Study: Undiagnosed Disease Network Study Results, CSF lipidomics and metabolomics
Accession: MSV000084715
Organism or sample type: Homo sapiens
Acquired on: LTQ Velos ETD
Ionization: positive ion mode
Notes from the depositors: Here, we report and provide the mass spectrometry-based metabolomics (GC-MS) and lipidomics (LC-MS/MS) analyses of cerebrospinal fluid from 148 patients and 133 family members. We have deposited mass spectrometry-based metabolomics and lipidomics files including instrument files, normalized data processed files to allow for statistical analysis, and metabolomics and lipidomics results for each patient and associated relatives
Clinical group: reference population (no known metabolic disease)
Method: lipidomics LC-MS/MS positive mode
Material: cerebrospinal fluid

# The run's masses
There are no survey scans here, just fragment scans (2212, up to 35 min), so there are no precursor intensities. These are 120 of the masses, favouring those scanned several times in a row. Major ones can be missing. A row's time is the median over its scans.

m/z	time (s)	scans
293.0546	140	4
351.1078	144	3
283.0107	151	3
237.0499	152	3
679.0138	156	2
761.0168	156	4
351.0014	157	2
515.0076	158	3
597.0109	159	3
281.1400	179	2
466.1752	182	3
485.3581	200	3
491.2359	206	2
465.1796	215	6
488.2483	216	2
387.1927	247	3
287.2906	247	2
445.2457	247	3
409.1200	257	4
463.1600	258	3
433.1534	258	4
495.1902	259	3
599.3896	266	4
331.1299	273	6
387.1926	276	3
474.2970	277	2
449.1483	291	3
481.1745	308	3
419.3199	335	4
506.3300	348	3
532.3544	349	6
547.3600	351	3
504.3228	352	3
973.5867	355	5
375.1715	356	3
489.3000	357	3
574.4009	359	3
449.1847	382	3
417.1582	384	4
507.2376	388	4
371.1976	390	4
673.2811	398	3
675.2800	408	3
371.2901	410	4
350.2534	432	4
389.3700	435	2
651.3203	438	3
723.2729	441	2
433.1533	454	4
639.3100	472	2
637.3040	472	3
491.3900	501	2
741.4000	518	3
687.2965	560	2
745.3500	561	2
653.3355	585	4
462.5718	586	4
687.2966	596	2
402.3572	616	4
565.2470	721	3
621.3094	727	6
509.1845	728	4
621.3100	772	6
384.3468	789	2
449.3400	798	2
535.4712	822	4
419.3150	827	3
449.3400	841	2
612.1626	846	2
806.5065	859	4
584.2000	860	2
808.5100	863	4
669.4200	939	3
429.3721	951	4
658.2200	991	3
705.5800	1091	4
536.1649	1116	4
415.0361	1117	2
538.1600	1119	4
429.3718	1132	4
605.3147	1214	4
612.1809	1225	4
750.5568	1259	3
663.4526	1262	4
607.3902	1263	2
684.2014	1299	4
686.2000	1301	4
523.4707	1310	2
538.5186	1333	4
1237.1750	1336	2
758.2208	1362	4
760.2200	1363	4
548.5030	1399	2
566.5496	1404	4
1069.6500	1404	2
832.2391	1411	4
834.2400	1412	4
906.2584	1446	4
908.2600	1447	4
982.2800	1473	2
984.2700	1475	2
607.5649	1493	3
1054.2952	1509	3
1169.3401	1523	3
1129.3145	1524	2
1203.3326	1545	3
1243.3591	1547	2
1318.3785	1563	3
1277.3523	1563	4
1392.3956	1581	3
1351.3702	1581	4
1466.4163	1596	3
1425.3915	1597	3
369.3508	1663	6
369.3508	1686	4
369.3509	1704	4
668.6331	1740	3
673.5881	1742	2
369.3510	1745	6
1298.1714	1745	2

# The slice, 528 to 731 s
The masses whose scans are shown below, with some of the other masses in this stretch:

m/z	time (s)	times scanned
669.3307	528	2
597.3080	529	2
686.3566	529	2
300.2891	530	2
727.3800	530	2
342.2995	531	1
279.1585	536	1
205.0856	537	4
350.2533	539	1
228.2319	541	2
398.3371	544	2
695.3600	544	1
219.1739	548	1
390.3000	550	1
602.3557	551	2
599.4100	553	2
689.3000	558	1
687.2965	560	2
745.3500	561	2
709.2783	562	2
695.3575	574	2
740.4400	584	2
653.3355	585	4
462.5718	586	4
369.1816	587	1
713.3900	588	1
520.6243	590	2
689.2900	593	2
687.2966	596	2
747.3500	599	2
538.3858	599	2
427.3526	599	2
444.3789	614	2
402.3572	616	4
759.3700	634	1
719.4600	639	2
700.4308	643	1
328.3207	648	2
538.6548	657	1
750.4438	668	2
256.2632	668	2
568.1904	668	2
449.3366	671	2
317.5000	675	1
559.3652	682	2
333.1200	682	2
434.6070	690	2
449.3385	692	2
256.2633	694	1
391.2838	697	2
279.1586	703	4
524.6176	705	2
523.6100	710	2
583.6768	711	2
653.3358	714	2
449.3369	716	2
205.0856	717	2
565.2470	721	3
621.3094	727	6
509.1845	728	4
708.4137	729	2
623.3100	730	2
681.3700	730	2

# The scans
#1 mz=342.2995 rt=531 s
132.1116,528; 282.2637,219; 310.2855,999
Ion formula probably C20H40NO3+. A better scan would help confirm this.

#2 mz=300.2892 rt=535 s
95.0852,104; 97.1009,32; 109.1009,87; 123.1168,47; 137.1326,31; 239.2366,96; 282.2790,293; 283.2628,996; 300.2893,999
The ion is C18H38NO2+. A better scan would help confirm this.
Assigned peaks:
300.2893 C18H38NO2+ precursor
283.2628 C18H35O2+ (loss of NH3)
282.2790 C18H36NO+ (loss of H2O)
239.2366 C16H31O+ (loss of C2H7NO)
123.1168 C9H15+
109.1009 C8H13+
95.0852 C7H11+

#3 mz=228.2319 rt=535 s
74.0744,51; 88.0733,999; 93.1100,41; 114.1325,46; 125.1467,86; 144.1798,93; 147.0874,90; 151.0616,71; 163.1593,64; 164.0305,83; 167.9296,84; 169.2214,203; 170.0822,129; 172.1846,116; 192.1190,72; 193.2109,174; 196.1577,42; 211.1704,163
Ion formula probably C14H30NO+. A better scan would help confirm this.

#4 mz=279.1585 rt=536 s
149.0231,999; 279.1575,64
[M+H]+ of C16H22O4; a weak lead is Dibutyl phthalate, CCCCOC(=O)c1ccccc1C(=O)OCCCC or something close to it. Likely class: Benzene and substituted derivatives.
Assigned peaks:
279.1575 C16H23O4+ precursor
149.0231 C8H5O3+

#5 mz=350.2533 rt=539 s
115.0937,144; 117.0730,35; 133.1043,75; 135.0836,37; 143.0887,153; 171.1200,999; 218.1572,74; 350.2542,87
Tentative formulas, best first: C21H36NOS+, score 0.47.

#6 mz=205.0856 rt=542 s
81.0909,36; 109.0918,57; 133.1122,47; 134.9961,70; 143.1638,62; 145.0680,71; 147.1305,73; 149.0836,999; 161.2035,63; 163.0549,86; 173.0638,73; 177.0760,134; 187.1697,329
Ion formula probably C12H13O3+. A better scan would help confirm this. Much of the strong signal is not assigned to this ion.

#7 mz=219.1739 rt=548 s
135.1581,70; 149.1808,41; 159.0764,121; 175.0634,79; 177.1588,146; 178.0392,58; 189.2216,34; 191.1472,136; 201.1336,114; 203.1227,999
Ion formula probably C15H23O+. A better scan would help confirm this. Much of the strong signal is not assigned to this ion.

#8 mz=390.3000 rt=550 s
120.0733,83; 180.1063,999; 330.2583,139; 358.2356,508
Ion formula probably C24H40NO3+. Much of the strong signal is not assigned to this ion.

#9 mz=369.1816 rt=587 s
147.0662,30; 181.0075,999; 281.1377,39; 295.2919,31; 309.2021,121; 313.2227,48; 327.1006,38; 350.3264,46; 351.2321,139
Ion formula probably C20H30ClO4+. A better scan would help confirm this. Much of the strong signal is not assigned to this ion.

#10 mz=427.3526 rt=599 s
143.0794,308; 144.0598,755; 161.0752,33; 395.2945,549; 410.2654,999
The ion is C24H47N2O4+. A better scan would help confirm this. Much of the strong signal is not assigned to this ion.

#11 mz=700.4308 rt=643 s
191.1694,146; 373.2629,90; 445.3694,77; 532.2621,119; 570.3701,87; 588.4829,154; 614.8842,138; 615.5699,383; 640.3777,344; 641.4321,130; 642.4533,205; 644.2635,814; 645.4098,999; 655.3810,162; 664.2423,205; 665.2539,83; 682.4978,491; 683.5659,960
Ion formula probably C42H58N3O6+. Another ion of the same compound would help confirm this.

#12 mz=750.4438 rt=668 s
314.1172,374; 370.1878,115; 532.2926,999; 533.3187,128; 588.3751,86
Likely formula C44H61N3O6 ([M+Na]+, ion C44H61N3NaO6+). A better scan would help confirm this.
Assigned peaks:
532.2926 C33H39N3NaO2+
370.1878 C22H25N3NaO+
Chance of each structure for C44H61N3O6 [M+Na]+:
CC(C)(C)c1cc(Cn2c(=O)n(Cc3cc(C(C)(C)C)c(O)c(C(C)(C)C)c3)c(=O)n(Cc3cc(C(C)(C)C)c(O)c(C(C)(C)C)c3)c2=O)ccc1O (17%)
none of these (83%)

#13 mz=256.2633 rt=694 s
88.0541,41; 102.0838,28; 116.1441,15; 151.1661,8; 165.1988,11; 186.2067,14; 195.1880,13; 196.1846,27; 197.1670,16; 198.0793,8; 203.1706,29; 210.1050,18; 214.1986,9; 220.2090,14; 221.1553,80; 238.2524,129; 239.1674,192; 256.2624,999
Mass differences fit H2O to 238.2524. Fragments with one fitting formula: 116.1441 C7H18N+.

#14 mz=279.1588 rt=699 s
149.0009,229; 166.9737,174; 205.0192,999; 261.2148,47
Ion formula probably C16H23O4+. A better scan would help confirm this. Much of the strong signal is not assigned to this ion.

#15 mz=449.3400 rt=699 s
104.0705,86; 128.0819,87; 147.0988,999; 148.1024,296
Ion formula probably C26H45N2O4+. A better scan would help confirm this. Much of the strong signal is not assigned to this ion.

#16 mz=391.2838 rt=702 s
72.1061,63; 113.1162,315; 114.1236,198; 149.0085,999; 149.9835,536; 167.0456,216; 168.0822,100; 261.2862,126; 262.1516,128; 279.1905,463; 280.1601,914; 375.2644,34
Ion formula probably C24H39O4+. A better scan would help confirm this. Much of the strong signal is not assigned to this ion.

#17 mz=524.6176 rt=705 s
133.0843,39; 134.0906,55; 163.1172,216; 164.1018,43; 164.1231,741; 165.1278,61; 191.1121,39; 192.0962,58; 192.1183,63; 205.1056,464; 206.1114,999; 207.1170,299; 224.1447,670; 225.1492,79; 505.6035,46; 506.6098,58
Reads as inorganic or metal-containing ion. A better scan would help confirm this.

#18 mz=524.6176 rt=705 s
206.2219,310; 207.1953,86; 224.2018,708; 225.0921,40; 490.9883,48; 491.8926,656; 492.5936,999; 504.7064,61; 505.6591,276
Reads as inorganic or metal-containing ion. A better scan would help confirm this.

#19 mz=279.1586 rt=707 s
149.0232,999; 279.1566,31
[M+H]+ of C16H22O4; a weak lead is Dibutyl phthalate, CCCCOC(=O)c1ccccc1C(=O)OCCCC or something close to it.
Assigned peaks:
279.1566 C16H23O4+ precursor
149.0232 C8H5O3+

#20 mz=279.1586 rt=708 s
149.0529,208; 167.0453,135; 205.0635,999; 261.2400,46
The ion is C16H23O4+. A better scan would help confirm this. Much of the strong signal is not assigned to this ion.

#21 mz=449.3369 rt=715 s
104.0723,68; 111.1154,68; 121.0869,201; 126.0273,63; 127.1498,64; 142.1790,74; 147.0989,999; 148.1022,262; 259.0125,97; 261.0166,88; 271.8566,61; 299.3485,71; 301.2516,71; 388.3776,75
Ion formula probably C26H45N2O4+. A better scan would help confirm this.

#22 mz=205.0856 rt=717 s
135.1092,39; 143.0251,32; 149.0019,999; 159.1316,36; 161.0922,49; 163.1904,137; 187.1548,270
The ion is C12H13O3+. A better scan would help confirm this. Much of the strong signal is not assigned to this ion.

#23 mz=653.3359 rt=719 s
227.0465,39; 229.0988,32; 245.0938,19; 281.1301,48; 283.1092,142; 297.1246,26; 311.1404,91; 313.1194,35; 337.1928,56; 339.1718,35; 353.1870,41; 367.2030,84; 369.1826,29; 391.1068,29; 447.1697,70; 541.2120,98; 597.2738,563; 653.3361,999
Mass differences fit C4H8 to 597.2738. Tentative formulas, best first: C43H45N2O4+, score 0.15.

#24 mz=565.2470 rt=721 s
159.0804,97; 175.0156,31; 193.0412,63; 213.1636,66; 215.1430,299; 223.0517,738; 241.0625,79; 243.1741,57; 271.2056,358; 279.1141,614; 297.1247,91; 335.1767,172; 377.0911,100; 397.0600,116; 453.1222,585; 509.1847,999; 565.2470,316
Ion formula probably C29H43O7P2+.
Assigned peaks:
565.2470 C29H43O7P2+ precursor
509.1847 C25H35O7P2+ (loss of C4H8)
453.1222 C21H27O7P2+
397.0600 C17H19O7P2+
377.0911 C15H23O7P2+
297.1247 C15H22O4P+
271.2056 C19H27O+
243.1741 C17H23O+
241.0625 C11H14O4P+
215.1430 C15H19O+
213.1636 C16H21+
159.0804 C11H11O+

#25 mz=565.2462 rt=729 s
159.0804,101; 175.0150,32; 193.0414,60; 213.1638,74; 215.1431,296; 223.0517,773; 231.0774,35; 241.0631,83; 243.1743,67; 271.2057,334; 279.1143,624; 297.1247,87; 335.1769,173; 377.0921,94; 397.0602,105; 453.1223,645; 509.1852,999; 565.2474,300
Ion formula probably C29H43O7P2+.
Assigned peaks:
565.2474 C29H43O7P2+ precursor
509.1852 C25H35O7P2+ (loss of C4H8)
453.1223 C21H27O7P2+
397.0602 C17H19O7P2+
377.0921 C15H23O7P2+
297.1247 C15H22O4P+
271.2057 C19H27O+
243.1743 C17H23O+
215.1431 C15H19O+
213.1638 C16H21+
159.0804 C11H11O+

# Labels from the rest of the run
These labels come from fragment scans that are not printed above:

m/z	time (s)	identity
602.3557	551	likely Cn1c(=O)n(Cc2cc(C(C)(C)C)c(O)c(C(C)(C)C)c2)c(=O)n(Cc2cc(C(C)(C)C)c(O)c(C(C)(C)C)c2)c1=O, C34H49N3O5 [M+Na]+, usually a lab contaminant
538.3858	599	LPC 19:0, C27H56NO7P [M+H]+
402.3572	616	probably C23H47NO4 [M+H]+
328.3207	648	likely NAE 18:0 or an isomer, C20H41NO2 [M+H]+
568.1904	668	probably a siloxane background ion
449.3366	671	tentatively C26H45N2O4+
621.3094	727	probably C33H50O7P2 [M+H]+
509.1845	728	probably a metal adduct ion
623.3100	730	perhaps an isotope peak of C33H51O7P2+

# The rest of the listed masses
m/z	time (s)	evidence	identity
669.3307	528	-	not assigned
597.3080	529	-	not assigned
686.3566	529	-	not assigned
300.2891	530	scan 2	probably C18H38NO2+
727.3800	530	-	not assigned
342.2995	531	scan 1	tentatively C20H40NO3+
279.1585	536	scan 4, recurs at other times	tentatively Dibutyl phthalate or an isomer, C16H22O4 [M+H]+, usually a lab contaminant (perhaps background, or a peak's tail)
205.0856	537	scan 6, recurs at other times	tentatively C12H13O3+ (the spectrum may be mixed) (perhaps background, or a peak's tail)
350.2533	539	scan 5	not assigned
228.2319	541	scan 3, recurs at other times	tentatively C14H30NO+ (perhaps background, or a peak's tail)
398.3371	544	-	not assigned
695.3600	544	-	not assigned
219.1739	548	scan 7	tentatively C15H23O+ (the spectrum may be mixed)
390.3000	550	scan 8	tentatively C24H40NO3+ (the spectrum may be mixed)
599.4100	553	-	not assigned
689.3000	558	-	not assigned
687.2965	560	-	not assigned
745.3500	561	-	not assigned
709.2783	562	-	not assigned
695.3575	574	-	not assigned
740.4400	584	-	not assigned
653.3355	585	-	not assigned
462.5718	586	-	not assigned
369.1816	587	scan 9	tentatively C20H30ClO4+ (the spectrum may be mixed)
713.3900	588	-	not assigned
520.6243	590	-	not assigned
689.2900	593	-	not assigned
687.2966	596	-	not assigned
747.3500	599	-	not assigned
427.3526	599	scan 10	probably C24H47N2O4+ (the spectrum may be mixed)
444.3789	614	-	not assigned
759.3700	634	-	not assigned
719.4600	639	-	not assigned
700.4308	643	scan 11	tentatively C42H58N3O6+
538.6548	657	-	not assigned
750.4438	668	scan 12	probably C44H61N3O6 [M+Na]+
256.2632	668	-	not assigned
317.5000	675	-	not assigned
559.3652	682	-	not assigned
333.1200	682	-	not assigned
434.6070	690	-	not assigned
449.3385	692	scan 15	tentatively C26H45N2O4+ (the spectrum may be mixed)
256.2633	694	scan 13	not assigned
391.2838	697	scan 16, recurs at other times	tentatively C24H39O4+ (the spectrum may be mixed) (perhaps background, or a peak's tail)
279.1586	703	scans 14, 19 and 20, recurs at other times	tentatively Dibutyl phthalate or an isomer, C16H22O4 [M+H]+, usually a lab contaminant (perhaps background, or a peak's tail)
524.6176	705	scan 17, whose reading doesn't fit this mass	not assigned
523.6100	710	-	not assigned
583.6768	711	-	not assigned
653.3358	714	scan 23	not assigned
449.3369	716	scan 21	tentatively C26H45N2O4+
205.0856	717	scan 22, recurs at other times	probably C12H13O3+ (the spectrum may be mixed) (perhaps background, or a peak's tail)
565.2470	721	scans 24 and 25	tentatively C29H43O7P2+
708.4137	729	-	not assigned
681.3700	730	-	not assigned